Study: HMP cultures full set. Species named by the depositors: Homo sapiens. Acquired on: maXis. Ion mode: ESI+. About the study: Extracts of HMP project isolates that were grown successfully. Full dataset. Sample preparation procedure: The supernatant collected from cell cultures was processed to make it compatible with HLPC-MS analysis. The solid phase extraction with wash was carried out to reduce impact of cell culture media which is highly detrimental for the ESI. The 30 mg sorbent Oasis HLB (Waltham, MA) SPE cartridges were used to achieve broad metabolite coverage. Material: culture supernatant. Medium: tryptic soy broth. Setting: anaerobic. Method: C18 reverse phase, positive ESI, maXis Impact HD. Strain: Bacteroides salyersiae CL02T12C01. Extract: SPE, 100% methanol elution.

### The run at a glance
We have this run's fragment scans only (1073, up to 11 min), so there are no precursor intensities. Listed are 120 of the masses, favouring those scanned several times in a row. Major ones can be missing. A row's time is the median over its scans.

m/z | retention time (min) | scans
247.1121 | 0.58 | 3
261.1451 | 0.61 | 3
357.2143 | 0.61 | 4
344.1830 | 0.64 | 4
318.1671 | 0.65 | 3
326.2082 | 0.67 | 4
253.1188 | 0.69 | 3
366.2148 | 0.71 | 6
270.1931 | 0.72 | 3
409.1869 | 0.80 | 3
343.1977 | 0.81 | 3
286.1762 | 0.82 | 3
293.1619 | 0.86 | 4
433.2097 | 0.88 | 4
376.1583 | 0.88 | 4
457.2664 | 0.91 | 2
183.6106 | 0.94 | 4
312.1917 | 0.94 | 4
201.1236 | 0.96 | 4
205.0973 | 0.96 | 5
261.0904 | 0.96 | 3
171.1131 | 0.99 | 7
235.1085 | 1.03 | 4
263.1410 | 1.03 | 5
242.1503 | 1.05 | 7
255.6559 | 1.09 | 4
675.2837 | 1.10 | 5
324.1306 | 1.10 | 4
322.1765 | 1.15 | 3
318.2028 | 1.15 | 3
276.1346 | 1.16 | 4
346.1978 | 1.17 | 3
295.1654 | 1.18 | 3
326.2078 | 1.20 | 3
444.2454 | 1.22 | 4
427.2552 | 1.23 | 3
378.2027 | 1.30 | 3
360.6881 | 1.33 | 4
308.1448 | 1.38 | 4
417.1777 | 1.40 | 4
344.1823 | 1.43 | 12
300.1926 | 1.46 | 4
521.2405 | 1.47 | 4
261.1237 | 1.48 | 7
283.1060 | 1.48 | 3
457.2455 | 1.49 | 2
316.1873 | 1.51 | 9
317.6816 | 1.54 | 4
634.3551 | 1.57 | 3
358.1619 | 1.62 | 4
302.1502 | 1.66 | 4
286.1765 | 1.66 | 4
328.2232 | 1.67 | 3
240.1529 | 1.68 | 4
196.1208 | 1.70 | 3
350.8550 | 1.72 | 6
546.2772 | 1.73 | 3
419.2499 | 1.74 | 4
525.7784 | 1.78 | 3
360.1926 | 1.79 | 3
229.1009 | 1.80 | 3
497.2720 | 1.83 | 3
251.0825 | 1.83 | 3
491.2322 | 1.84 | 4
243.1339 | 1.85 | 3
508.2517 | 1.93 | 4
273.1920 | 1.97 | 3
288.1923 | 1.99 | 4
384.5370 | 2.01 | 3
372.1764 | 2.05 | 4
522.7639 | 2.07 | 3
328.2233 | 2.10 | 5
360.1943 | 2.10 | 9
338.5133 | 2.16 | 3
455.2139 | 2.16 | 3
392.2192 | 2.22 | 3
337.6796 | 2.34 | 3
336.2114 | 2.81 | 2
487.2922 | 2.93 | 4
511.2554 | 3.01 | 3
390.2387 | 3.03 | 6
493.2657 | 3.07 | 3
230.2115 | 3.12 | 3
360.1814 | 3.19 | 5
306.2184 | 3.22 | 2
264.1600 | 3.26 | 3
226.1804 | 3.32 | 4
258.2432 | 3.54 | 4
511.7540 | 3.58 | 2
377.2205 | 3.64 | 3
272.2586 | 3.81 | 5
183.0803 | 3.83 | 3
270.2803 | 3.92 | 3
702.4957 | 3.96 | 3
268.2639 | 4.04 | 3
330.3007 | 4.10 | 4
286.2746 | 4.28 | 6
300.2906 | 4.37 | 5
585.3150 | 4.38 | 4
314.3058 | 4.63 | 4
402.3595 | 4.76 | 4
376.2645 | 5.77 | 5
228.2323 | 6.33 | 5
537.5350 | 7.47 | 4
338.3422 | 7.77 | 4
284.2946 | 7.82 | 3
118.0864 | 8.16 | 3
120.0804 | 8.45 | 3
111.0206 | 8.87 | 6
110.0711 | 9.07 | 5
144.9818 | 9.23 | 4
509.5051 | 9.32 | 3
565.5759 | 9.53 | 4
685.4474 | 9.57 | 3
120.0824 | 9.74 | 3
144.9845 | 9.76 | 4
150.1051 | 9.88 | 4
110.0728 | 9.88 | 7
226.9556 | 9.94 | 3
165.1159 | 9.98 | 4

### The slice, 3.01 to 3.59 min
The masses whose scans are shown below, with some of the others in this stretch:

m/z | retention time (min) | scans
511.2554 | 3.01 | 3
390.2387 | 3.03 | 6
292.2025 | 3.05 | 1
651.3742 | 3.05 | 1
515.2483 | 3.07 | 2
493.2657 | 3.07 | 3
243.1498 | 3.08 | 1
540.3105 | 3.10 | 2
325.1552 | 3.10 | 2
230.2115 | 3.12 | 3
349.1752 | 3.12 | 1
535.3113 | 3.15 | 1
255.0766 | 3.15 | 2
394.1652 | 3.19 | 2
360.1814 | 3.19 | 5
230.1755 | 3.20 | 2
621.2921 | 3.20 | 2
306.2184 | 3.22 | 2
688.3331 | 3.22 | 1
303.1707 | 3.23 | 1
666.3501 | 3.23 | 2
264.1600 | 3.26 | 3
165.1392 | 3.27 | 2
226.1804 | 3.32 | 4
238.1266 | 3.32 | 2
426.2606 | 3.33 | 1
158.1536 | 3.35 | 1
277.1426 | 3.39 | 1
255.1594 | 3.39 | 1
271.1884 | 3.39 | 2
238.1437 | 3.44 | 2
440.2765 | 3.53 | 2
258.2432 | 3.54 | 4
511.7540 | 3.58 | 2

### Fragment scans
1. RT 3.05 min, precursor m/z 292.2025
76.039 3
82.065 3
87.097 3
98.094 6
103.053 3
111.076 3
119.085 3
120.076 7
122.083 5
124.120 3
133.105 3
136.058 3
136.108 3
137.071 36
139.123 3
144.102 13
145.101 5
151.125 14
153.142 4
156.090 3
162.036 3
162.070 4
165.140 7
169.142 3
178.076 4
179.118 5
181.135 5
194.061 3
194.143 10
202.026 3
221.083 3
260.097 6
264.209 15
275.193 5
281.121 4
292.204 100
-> Neutral losses: CO to 264.209. Fragments with one fitting formula: 145.101 C11H13+, 144.102 C7H14NO2+, 139.123 C8H15N2+, 82.065 C5H8N+, 76.039 C2H6NO2+. No confident formula. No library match.

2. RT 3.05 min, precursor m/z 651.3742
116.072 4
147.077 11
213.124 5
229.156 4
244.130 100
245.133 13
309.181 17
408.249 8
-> C31H51N6O9+; most likely C31H50N6O9 as [M+H]+. No structure assigned.
Peak formulas, by exact mass: 147.077 = C5H11N2O3+; 213.124 = C10H17N2O3+; 408.249 = C21H34N3O5+

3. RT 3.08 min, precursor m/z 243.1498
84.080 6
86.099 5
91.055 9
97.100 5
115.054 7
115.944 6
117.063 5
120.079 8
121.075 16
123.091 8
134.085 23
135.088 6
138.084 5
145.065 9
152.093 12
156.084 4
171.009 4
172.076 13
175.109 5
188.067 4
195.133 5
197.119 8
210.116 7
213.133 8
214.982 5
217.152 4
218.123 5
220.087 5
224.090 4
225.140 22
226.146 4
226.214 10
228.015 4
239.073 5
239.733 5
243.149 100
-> C15H19N2O+; most likely C15H18N2O as [M+H]+. No structure assigned.
Peak formulas, by exact mass: 84.080 = C5H10N+; 91.055 = C7H7+; 97.100 = C7H13+; 115.054 = C9H7+; 121.075 = C7H9N2+; 123.091 = C7H11N2+; 134.085 = C8H10N2+•; 145.065 = C10H9O+; 172.076 = C11H10NO+; 197.119 = C14H15N+•; 210.116 = C14H14N2+•; 225.140 = C15H17N2+; 226.146 = C15H18N2+•; 243.149 = C15H19N2O+ precursor

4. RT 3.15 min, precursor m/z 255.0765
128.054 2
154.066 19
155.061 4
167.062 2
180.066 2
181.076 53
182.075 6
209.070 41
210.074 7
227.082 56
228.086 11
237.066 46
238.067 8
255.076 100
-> C14H11N2O3+; most likely C14H10N2O3 as [M+H]+. No structure assigned.
Ranked candidates for C14H10N2O3 [M+H]+: 9H-Pyrido(3,4-b)indole-3-carboxylic acid, 1-acetyl-, CC(=O)c1nc(C(=O)O)cc2c1[nH]c1ccccc12, p=0.15; O=C(O)c1cc2c([nH]c3ccccc32)c(C=CO)n1 (in silico), p=0.10; none of these, p=0.75
Peak formulas, by exact mass: 154.066 = C11H8N+; 155.061 = C10H7N2+; 181.076 = C12H9N2+; 209.070 = C13H9N2O+; 227.082 = C13H11N2O2+; 237.066 = C14H9N2O2+; 255.076 = C14H11N2O3+ precursor

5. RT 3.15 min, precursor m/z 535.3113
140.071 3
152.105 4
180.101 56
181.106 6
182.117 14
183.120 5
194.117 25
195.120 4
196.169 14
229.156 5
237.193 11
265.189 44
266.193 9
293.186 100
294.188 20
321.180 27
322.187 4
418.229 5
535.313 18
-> Best ion formula, uncertain: C27H43N4O7+. This spectrum alone may not be enough to confirm it.
Peak formulas, by exact mass: 180.101 = C10H14NO2+; 182.117 = C10H16NO2+; 194.117 = C11H16NO2+; 196.169 = C12H22NO+; 229.156 = C11H21N2O3+; 237.193 = C9H25N4O3+; 265.189 = C15H25N2O2+; 293.186 = C16H25N2O3+; 321.180 = C17H25N2O4+; 322.187 = C14H28NO7+; 535.313 = C27H43N4O7+ precursor

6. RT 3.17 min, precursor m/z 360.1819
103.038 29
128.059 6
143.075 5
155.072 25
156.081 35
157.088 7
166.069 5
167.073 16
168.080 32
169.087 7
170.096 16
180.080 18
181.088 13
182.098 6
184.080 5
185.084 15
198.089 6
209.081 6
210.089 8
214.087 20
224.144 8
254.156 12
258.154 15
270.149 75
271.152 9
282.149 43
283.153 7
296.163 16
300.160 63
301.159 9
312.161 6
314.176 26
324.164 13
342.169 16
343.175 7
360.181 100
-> C20H26NO5+; most likely C20H25NO5 as [M+H]+. No structure assigned.
Peak formulas, by exact mass: 103.038 = C4H7O3+; 155.072 = C11H9N+•; 156.081 = C11H10N+; 167.073 = C12H9N+•; 168.080 = C12H10N+; 169.087 = C9H13O3+; 170.096 = C12H12N+; 180.080 = C13H10N+; 181.088 = C13H11N+•; 185.084 = C12H11NO+•; 209.081 = C11H13O4+; 210.089 = C11H14O4+•; 214.087 = C13H12NO2+; 224.144 = C16H18N+; 270.149 = C17H20NO2+; 282.149 = C18H20NO2+; 296.163 = C19H22NO2+; 300.160 = C18H22NO3+; 312.161 = C19H22NO3+; 314.176 = C19H24NO3+; 342.169 = C20H24NO4+; 360.181 = C20H26NO5+ precursor

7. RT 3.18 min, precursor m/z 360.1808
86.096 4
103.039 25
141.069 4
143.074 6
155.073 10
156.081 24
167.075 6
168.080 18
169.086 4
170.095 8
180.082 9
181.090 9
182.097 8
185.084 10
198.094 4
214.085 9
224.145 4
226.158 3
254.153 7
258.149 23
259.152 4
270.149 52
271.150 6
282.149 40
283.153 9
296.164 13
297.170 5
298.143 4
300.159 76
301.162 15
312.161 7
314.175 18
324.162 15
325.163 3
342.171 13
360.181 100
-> C20H26NO5+; most likely C20H25NO5 as [M+H]+. No structure assigned.
Peak formulas, by exact mass: 86.096 = C5H12N+; 103.039 = C4H7O3+; 141.069 = C11H9+; 155.073 = C11H9N+•; 156.081 = C11H10N+; 168.080 = C12H10N+; 170.095 = C12H12N+; 182.097 = C13H12N+; 185.084 = C12H11NO+•; 214.085 = C13H12NO2+; 224.145 = C16H18N+; 226.158 = C16H20N+; 254.153 = C17H20NO+; 258.149 = C16H20NO2+; 270.149 = C17H20NO2+; 282.149 = C18H20NO2+; 296.164 = C19H22NO2+; 298.143 = C18H20NO3+; 300.159 = C18H22NO3+; 312.161 = C19H22NO3+; 314.175 = C19H24NO3+; 342.171 = C20H24NO4+; 360.181 = C20H26NO5+ precursor

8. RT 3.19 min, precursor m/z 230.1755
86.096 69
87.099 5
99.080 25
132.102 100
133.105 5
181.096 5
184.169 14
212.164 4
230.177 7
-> C12H24NO3+; most likely C12H23NO3 as [M+H]+. No structure assigned. Likely class: Carboxylic acids and derivatives.
Peak formulas, by exact mass: 86.096 = C5H12N+; 99.080 = C6H11O+; 132.102 = C6H14NO2+; 184.169 = C11H22NO+; 212.164 = C12H22NO2+; 230.177 = C12H24NO3+ precursor

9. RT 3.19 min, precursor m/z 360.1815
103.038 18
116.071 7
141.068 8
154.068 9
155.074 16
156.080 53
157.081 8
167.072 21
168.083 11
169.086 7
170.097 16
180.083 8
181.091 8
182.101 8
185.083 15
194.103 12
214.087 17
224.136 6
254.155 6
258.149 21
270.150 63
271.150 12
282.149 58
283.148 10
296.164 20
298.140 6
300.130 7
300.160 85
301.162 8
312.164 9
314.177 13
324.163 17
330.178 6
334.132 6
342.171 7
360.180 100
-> C20H26NO5+; most likely C20H25NO5 as [M+H]+. No structure assigned.
Peak formulas, by exact mass: 103.038 = C4H7O3+; 116.071 = C5H10NO2+; 156.080 = C11H10N+; 167.072 = C12H9N+•; 169.086 = C9H13O3+; 170.097 = C12H12N+; 182.101 = C6H16NO5+; 185.083 = C12H11NO+•; 194.103 = C7H16NO5+; 214.087 = C13H12NO2+; 254.155 = C17H20NO+; 258.149 = C16H20NO2+; 270.150 = C17H20NO2+; 282.149 = C18H20NO2+; 296.164 = C19H22NO2+; 300.160 = C18H22NO3+; 314.177 = C19H24NO3+; 342.171 = C20H24NO4+; 360.180 = C20H26NO5+ precursor

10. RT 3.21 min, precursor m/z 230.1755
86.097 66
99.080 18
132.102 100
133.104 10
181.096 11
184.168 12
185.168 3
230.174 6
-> C12H24NO3+; most likely C12H23NO3 as [M+H]+. No structure assigned. Likely class: Carboxylic acids and derivatives.
Peak formulas, by exact mass: 86.097 = C5H12N+; 99.080 = C6H11O+; 132.102 = C6H14NO2+; 230.174 = C12H24NO3+ precursor

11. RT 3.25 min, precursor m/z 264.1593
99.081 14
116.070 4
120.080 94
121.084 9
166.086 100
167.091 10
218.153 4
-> Putatively Phe-C6:0 (C15H21NO3, [M+H]+): CCCCCC(=O)NC(Cc1ccccc1)C(=O)O.
Peak formulas, by exact mass: 99.081 = C6H11O+ (piece *C(=O)CCCCC); 120.080 = C8H10N+ phenylalanine immonium; 166.086 = C9H12NO2+ (piece *NC(Cc1ccccc1)C(=O)O); 218.153 = C14H20NO+

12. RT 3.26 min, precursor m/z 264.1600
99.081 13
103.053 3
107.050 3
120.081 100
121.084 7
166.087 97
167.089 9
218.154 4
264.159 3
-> [M+H]+ of Phe-C6:0 (C15H21NO3); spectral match. CCCCCC(=O)NC(Cc1ccccc1)C(=O)O.
Peak formulas, by exact mass: 99.081 = C6H11O+ (piece *C(=O)CCCCC); 103.053 = C8H7+; 120.081 = C8H10N+ phenylalanine immonium; 166.087 = C9H12NO2+ (piece *NC(Cc1ccccc1)C(=O)O); 218.154 = C14H20NO+; 264.159 = C15H22NO3+ precursor

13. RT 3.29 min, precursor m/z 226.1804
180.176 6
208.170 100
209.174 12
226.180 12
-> C13H24NO2+; most likely C13H23NO2 as [M+H]+. No structure assigned.
Peak formulas, by exact mass: 208.170 = C13H22NO+; 226.180 = C13H24NO2+ precursor

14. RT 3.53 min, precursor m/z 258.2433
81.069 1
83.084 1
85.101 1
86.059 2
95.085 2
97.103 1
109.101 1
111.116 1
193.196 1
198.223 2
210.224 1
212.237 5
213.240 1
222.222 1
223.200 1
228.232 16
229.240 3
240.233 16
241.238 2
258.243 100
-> C15H32NO2+; most likely C15H31NO2 as [M+H]+. No structure assigned.
Peak formulas, by exact mass: 83.084 = C6H11+; 85.101 = C6H13+; 86.059 = C4H8NO+; 95.085 = C7H11+; 109.101 = C8H13+; 111.116 = C8H15+; 193.196 = C14H25+; 212.237 = C14H30N+; 222.222 = C15H28N+; 228.232 = C14H30NO+; 240.233 = C15H30NO+; 258.243 = C15H32NO2+ precursor

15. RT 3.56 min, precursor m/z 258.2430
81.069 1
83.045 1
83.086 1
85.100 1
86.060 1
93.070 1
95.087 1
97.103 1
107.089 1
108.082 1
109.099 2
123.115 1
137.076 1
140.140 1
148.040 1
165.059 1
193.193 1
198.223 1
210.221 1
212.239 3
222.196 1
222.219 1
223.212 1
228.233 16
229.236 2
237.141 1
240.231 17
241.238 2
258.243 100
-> C15H32NO2+; most likely C15H31NO2 as [M+H]+. No structure assigned.
Peak formulas, by exact mass: 81.069 = C6H9+; 83.086 = C6H11+; 85.100 = C6H13+; 86.060 = C4H8NO+; 93.070 = C7H9+; 95.087 = C7H11+; 198.223 = C13H28N+; 210.221 = C14H28N+; 228.233 = C14H30NO+; 240.231 = C15H30NO+; 258.243 = C15H32NO2+ precursor

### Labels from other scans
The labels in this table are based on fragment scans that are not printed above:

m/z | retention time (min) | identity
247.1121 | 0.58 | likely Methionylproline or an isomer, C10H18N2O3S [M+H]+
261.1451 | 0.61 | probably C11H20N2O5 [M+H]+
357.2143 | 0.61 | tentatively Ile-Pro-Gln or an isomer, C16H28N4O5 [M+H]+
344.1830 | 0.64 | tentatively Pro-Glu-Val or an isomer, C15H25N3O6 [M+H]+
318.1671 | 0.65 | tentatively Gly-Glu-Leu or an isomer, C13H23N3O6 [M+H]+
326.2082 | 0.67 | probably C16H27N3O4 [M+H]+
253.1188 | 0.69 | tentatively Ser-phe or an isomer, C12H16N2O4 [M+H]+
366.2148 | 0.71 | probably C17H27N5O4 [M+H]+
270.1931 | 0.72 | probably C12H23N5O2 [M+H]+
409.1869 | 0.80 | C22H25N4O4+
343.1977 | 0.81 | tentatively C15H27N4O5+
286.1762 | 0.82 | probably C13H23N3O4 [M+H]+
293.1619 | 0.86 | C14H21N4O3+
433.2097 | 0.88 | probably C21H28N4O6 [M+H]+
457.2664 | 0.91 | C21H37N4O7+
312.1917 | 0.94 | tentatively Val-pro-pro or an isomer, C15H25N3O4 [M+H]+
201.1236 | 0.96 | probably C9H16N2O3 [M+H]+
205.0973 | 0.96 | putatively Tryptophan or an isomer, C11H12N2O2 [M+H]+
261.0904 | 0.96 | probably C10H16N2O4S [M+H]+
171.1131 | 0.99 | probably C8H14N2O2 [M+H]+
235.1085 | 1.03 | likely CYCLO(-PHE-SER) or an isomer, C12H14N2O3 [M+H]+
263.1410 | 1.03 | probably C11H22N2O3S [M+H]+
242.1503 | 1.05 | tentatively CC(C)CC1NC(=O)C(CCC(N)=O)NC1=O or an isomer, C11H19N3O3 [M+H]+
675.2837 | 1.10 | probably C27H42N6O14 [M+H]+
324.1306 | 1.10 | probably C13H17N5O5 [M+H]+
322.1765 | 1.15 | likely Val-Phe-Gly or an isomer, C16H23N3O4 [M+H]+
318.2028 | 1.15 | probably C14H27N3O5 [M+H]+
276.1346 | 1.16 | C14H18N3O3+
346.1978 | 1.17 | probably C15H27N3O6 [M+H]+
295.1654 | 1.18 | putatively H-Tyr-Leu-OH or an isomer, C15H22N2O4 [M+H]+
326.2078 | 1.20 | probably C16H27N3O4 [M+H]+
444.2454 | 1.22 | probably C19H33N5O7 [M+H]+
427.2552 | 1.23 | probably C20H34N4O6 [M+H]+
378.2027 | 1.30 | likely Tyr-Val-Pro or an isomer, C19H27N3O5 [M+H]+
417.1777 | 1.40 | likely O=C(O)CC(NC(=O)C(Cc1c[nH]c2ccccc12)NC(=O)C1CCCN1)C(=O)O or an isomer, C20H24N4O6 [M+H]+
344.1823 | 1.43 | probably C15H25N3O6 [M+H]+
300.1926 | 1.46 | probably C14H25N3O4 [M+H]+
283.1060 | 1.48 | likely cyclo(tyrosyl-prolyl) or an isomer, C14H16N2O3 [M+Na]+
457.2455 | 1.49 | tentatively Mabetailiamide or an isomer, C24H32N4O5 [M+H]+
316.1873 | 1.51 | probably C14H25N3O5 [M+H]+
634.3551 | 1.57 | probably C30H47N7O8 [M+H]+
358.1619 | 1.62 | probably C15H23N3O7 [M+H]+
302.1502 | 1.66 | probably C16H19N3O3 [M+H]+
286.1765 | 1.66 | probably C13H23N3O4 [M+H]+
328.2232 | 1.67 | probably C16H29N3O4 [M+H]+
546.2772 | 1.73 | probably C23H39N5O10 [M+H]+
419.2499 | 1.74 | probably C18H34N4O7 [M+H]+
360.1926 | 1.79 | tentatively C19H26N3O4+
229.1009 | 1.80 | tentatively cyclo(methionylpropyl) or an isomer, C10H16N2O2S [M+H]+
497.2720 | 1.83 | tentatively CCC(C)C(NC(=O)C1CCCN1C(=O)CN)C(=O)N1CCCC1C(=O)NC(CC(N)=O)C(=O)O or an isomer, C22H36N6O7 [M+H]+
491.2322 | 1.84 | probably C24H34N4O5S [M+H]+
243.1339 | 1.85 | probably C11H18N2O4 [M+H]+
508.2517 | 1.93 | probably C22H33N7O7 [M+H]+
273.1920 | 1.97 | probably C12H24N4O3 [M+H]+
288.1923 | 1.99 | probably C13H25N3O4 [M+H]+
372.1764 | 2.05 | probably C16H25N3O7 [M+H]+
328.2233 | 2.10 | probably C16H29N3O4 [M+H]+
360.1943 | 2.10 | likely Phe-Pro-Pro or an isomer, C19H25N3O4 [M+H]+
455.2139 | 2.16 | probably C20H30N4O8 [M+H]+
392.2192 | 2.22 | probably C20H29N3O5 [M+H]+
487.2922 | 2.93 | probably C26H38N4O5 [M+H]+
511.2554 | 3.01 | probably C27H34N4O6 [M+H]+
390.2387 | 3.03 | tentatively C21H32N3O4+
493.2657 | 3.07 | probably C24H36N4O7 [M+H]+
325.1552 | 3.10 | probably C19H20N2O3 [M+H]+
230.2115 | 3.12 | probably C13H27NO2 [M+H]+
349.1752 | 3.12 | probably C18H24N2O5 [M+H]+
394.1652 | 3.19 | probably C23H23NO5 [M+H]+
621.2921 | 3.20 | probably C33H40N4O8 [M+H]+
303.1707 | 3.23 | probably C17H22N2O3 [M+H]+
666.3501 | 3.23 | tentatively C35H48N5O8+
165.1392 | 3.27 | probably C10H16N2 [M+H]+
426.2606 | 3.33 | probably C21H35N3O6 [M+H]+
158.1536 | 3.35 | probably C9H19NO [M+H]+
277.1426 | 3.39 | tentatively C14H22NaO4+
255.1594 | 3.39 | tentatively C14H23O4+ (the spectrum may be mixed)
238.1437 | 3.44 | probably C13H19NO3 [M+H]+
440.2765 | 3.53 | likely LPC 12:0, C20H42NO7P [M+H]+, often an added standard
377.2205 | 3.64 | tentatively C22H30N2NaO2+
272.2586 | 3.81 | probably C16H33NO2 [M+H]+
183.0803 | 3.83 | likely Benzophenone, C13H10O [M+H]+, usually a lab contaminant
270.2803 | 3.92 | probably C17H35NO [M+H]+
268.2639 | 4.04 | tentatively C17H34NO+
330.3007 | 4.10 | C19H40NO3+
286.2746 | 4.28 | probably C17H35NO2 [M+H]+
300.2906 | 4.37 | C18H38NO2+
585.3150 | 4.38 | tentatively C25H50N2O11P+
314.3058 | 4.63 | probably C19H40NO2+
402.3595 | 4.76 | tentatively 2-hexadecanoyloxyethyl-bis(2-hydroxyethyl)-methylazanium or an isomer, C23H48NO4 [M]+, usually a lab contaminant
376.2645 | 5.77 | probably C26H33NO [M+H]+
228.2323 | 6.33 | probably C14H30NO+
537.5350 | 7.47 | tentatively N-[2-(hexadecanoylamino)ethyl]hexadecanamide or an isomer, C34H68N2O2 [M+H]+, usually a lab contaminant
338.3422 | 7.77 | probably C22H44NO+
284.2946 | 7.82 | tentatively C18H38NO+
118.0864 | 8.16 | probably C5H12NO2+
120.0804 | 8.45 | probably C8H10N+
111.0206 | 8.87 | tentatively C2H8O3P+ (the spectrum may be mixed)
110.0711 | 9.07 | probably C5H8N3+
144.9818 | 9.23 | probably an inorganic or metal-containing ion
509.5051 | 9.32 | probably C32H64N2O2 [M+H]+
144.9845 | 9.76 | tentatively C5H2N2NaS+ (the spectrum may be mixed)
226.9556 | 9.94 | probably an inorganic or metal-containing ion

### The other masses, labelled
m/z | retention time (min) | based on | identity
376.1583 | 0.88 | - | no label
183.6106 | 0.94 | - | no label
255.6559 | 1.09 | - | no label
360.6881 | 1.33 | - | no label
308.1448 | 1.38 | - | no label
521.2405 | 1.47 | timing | probably [2M+H]+ of the molecule that gives 283.1060 (likely cyclo(tyrosyl-prolyl) or an isomer)
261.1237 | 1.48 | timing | probably [M+H]+ of the molecule that gives 283.1060 (likely cyclo(tyrosyl-prolyl) or an isomer)
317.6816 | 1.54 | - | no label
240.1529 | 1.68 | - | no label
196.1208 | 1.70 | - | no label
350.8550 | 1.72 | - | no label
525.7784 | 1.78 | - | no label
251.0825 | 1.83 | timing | probably [M+Na]+ of the molecule that gives 229.1009 (tentatively cyclo(methionylpropyl) or an isomer)
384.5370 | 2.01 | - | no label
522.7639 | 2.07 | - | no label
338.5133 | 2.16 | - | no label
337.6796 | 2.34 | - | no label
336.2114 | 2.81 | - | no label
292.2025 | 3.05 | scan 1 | no label
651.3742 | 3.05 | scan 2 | probably C31H50N6O9 [M+H]+
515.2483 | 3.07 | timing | probably [M+Na]+ of the molecule that gives 493.2657 (C24H36N4O7)
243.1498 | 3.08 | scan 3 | probably C15H18N2O [M+H]+
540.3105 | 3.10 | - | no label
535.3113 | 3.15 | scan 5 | tentatively C27H43N4O7+
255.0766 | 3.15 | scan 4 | probably C14H10N2O3 [M+H]+
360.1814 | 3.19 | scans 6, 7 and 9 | probably C20H25NO5 [M+H]+
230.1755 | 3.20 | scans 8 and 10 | probably C12H23NO3 [M+H]+
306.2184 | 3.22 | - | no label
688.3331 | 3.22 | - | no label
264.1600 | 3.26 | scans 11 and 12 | putatively Phe-C6:0, C15H21NO3 [M+H]+
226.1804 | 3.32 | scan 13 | probably C13H23NO2 [M+H]+
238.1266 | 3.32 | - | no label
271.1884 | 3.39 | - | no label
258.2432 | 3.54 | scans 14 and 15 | probably C15H31NO2 [M+H]+
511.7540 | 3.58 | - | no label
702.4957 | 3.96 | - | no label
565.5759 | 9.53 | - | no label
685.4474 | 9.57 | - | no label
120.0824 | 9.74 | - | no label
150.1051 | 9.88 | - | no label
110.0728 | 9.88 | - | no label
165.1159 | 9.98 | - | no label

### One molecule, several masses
- At 1.48 min, 3 masses probably come from one molecule, likely cyclo(tyrosyl-prolyl) or an isomer (C14H16N2O3): 283.1060 [M+Na]+, 261.1237 [M+H]+ and 521.2405 [2M+H]+.
- At 1.80 min, 2 masses probably come from one molecule, tentatively cyclo(methionylpropyl) or an isomer (C10H16N2O2S): 229.1009 [M+H]+ and 251.0825 [M+Na]+.
- At 3.07 min, 2 masses probably come from one molecule, C24H36N4O7: 493.2657 [M+H]+ and 515.2483 [M+Na]+.